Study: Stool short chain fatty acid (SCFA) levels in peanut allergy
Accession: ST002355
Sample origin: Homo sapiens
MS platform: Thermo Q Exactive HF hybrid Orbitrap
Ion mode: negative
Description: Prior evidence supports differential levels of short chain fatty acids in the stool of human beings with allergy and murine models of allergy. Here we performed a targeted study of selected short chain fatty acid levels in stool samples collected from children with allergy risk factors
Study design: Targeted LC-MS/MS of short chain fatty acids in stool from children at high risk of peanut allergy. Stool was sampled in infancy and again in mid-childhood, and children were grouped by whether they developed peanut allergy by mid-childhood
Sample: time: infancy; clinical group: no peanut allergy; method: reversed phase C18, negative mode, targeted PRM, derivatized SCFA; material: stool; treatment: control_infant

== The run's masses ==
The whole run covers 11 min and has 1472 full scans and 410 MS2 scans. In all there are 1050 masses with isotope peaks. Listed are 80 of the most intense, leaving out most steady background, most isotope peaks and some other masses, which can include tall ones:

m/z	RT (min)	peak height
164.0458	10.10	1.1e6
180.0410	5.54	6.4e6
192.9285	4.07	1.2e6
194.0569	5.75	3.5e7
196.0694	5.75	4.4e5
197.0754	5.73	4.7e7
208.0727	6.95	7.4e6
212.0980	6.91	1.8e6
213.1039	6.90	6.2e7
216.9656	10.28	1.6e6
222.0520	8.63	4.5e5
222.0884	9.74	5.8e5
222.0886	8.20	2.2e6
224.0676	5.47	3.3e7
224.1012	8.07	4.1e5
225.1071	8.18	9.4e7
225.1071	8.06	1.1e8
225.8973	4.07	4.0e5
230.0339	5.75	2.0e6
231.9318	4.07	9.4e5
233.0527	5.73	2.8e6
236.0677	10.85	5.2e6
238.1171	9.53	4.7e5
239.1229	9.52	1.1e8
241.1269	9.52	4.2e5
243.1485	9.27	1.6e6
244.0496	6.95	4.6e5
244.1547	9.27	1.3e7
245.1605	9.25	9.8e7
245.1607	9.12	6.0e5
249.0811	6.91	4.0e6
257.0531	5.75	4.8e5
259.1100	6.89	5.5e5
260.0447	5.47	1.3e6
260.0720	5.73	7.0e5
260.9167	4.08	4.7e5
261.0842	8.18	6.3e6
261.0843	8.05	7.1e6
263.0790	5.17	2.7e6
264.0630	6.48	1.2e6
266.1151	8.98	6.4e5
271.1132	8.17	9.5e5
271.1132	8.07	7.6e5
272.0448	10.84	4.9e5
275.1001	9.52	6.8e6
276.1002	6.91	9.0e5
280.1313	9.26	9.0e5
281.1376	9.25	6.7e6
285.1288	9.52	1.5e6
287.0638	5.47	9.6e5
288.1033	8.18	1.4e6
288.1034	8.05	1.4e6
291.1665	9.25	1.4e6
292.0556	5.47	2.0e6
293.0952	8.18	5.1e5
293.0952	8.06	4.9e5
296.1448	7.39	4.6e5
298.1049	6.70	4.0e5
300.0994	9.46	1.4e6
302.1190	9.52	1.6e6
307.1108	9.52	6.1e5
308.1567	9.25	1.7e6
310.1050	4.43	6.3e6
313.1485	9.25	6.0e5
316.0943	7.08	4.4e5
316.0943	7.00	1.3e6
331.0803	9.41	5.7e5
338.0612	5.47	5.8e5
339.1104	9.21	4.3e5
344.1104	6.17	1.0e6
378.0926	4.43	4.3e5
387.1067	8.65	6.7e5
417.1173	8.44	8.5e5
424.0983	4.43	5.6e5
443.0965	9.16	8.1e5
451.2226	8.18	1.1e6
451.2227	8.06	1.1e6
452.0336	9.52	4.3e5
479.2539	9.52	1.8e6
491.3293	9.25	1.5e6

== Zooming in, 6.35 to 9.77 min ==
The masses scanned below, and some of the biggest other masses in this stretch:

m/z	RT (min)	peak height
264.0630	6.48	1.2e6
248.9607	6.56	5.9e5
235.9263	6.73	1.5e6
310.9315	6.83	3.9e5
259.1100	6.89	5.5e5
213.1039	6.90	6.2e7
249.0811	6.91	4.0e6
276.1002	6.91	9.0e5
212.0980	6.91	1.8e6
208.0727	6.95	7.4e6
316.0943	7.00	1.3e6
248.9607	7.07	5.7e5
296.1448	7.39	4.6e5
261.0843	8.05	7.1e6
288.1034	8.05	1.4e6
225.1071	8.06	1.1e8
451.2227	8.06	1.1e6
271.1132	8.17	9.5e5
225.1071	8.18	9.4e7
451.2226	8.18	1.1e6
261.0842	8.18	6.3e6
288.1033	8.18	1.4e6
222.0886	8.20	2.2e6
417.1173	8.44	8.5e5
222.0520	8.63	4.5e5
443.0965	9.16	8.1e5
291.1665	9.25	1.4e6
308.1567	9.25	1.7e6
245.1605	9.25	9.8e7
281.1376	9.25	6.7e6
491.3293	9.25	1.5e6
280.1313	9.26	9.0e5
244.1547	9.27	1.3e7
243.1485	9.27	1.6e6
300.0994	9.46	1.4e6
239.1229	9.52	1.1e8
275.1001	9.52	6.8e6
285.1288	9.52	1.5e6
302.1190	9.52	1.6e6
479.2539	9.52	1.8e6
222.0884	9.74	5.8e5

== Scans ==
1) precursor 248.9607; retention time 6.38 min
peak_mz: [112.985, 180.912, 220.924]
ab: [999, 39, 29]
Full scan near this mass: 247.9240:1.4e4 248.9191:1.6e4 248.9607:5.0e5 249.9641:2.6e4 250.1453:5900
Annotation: Reads as inorganic or metal-containing ion.

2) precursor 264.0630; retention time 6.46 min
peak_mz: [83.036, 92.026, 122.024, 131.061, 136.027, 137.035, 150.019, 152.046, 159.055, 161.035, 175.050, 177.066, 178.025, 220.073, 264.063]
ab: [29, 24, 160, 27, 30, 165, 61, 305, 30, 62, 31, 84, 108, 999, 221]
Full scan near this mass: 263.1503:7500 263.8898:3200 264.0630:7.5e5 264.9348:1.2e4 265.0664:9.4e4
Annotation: Likely formula C11H11N3O5 ([M-H]-, ion C11H10N3O5-).
Peaks: m/z 122.024 C6H4NO2-; m/z 137.035 C6H5N2O2-; m/z 150.019 C7H4NO3-; m/z 152.046 C6H6N3O2-; m/z 161.035 C8H5N2O2-; m/z 177.066 C9H9N2O2- (C2HNO3 lost); m/z 178.025 C7H4N3O3- (C4H6O2 lost); m/z 220.073 C10H10N3O3- (CO2 lost); m/z 264.063 C11H10N3O5- (precursor)

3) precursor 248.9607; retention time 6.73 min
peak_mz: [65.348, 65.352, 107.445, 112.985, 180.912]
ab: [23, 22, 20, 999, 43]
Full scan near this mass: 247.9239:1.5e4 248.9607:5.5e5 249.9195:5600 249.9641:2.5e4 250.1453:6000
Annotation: Reads as inorganic or metal-containing ion. This scan alone may not settle the call.

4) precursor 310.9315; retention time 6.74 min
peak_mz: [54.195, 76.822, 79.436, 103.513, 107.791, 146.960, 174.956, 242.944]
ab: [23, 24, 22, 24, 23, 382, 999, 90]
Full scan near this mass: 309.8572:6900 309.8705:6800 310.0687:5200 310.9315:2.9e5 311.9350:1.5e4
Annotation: Reads as inorganic or metal-containing ion.

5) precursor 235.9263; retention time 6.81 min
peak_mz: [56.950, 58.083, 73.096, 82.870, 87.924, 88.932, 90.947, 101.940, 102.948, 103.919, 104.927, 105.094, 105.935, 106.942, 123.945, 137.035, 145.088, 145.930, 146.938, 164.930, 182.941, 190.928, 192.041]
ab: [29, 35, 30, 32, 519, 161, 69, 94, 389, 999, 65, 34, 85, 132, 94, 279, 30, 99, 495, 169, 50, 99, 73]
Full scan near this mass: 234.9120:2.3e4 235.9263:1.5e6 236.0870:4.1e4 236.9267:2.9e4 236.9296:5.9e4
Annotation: Reads as inorganic or metal-containing ion.

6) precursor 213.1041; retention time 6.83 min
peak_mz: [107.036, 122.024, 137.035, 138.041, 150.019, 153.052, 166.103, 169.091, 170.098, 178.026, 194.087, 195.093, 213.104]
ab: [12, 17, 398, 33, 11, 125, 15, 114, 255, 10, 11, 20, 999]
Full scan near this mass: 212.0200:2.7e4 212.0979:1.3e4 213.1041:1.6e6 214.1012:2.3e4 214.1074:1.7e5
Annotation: Mass differences fit HNCO to 170.098.

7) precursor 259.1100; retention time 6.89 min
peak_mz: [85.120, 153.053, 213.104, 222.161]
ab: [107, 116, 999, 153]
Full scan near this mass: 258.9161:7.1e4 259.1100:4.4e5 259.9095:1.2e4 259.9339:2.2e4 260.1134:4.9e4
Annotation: Best ion formula, uncertain: C12H20O4P-.

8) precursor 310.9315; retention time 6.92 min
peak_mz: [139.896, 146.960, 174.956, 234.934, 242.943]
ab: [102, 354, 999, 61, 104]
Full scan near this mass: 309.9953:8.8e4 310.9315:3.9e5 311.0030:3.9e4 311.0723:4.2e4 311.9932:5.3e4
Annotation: Reads as inorganic or metal-containing ion.

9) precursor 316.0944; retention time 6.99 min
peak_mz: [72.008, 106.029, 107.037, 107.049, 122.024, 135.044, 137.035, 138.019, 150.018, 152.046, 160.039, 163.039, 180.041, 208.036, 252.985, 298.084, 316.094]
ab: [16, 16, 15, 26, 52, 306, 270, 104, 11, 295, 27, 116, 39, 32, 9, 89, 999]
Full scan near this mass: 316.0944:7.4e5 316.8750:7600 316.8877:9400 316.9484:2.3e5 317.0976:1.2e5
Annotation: Mass differences fit H2O to 298.084.

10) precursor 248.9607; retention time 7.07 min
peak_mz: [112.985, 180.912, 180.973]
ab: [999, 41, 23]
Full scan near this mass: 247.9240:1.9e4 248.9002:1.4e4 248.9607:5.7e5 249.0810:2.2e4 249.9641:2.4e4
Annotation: Reads as inorganic or metal-containing ion. This scan alone may not settle the call.

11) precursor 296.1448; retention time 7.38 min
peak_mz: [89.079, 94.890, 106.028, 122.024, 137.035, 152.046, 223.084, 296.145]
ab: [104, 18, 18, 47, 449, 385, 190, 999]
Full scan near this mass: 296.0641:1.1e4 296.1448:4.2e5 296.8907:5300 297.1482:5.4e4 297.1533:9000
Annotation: Unknown.

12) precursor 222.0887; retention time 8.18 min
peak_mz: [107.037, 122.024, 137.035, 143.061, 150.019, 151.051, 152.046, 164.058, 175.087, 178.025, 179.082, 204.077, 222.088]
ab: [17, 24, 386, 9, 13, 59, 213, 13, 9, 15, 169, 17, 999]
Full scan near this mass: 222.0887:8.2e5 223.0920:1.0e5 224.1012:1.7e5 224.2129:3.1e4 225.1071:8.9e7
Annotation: Likely formula C10H13N3O3 ([M-H]-, ion C10H12N3O3-).
Peaks: m/z 122.024 C6H4NO2-; m/z 137.035 C6H5N2O2- (C4H7NO lost); m/z 151.051 C7H7N2O2- (C3H5NO lost); m/z 152.046 C6H6N3O2- (C4H6O lost); m/z 179.082 C9H11N2O2- (HNCO lost); m/z 204.077 C10H10N3O2- (H2O lost); m/z 222.088 C10H12N3O3- (precursor)
Possible structures for C10H13N3O3 [M-H]- (probability): 0.11 N'-(4-nitrophenyl)butanehydrazide, CCCC(=O)NNc1ccc([N+](=O)[O-])cc1; 0.05 2-methyl-N'-(3-nitrophenyl)propanehydrazide, CC(C)C(=O)NNc1cccc([N+](=O)[O-])c1; 0.03 CC(C)C(=O)NNc1ccc([N+](=O)[O-])cc1 (in silico); 0.81 something else

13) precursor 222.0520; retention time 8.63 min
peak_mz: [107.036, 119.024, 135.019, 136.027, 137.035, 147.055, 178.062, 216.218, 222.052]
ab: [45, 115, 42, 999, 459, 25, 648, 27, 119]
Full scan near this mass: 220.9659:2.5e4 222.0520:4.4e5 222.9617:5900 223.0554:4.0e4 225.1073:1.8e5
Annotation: Likely formula C9H9N3O4 ([M-H]-, ion C9H8N3O4-). Likely class: Benzene and substituted derivatives.
Peaks: m/z 136.027 C6H4N2O2-•; m/z 137.035 C6H5N2O2- (C3H3NO2 lost); m/z 178.062 C8H8N3O2- (CO2 lost); m/z 222.052 C9H8N3O4- (precursor)

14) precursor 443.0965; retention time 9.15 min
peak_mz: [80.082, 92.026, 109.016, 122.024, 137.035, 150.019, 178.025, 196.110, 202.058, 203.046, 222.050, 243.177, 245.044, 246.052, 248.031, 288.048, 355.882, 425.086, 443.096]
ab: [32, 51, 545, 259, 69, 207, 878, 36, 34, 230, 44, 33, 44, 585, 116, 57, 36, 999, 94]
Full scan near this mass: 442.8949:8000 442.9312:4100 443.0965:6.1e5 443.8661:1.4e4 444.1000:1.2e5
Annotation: Candidate ion formulas, none certain: C16H20N4O9P- 0.67. The first would be C16H21N4O9P as [M-H]-. Under C16H20N4O9P-: assigned ions: 425.086 C16H18N4O8P-, 288.048 C7H15NO9P-, 246.052 C9H13NO5P-, 245.044 C7H10N4O4P-, 203.046 C10H7N2O3-, 178.025 C7H4N3O3-, 150.019 C7H4NO3-, 137.035 C6H5N2O2-, 122.024 C6H4NO2-, 92.026 C4H2N3-.

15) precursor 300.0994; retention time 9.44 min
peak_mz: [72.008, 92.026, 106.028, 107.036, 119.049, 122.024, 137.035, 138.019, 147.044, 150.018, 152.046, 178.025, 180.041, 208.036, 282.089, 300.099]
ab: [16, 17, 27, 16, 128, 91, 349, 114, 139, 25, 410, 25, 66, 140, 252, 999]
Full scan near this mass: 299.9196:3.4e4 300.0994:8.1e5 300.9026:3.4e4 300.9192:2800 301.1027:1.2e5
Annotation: Composition C15H14N3O4-; not identified further. Likely class: Benzene and substituted derivatives.
Peaks: m/z 119.049 C8H7O-; m/z 122.024 C6H4NO2-; m/z 137.035 C6H5N2O2-; m/z 138.019 C6H4NO3-; m/z 147.044 C9H7O2-; m/z 150.018 C7H4NO3-; m/z 152.046 C6H6N3O2-; m/z 178.025 C7H4N3O3-; m/z 180.041 C7H6N3O3-; m/z 208.036 C8H6N3O4- (C7H8 lost); m/z 300.099 C15H14N3O4- (precursor)

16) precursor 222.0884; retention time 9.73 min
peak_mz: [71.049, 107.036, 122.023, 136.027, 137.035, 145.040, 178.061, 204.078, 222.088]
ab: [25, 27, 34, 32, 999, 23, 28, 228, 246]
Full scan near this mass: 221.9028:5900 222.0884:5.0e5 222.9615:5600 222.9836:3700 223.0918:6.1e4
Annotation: Likely formula C10H13N3O3 ([M-H]-, ion C10H12N3O3-).
Peaks: m/z 137.035 C6H5N2O2- (C4H7NO lost); m/z 204.078 C10H10N3O2- (H2O lost); m/z 222.088 C10H12N3O3- (precursor)
Possible structures for C10H13N3O3 [M-H]- (probability): 0.11 N'-(4-nitrophenyl)butanehydrazide, CCCC(=O)NNc1ccc([N+](=O)[O-])cc1; 0.05 2-methyl-N'-(3-nitrophenyl)propanehydrazide, CC(C)C(=O)NNc1cccc([N+](=O)[O-])c1; 0.03 CC(C)C(=O)NNc1ccc([N+](=O)[O-])cc1 (in silico); 0.81 something else

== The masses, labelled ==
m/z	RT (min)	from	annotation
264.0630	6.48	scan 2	probably C11H11N3O5 [M-H]-
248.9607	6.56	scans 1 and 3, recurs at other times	probably an inorganic or metal-containing ion (perhaps background, or a peak's tail)
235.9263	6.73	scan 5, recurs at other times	probably an inorganic or metal-containing ion (perhaps background, or a peak's tail)
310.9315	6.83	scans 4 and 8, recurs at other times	probably an inorganic or metal-containing ion (perhaps background, or a peak's tail)
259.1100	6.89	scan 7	tentatively C12H20O4P-
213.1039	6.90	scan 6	unassigned
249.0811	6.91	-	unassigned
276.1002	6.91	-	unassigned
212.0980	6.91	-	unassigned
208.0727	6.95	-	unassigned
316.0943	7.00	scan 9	unassigned
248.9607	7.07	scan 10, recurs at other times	probably an inorganic or metal-containing ion (perhaps background, or a peak's tail)
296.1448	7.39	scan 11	unassigned
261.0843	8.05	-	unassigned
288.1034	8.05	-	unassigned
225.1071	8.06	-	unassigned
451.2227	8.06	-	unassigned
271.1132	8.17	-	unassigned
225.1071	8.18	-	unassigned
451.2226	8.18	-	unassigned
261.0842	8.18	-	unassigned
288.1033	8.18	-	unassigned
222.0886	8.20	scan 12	probably C10H13N3O3 [M-H]-
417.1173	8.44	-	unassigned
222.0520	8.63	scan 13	probably C9H9N3O4 [M-H]-
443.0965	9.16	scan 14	unassigned
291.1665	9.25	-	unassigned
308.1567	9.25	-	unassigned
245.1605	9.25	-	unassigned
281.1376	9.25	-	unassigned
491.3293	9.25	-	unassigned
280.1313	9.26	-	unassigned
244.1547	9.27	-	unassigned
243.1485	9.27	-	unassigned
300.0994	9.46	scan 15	C15H14N3O4-
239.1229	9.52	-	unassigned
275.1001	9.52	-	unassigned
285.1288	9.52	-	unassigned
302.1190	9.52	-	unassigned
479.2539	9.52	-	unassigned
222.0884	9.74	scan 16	probably C10H13N3O3 [M-H]-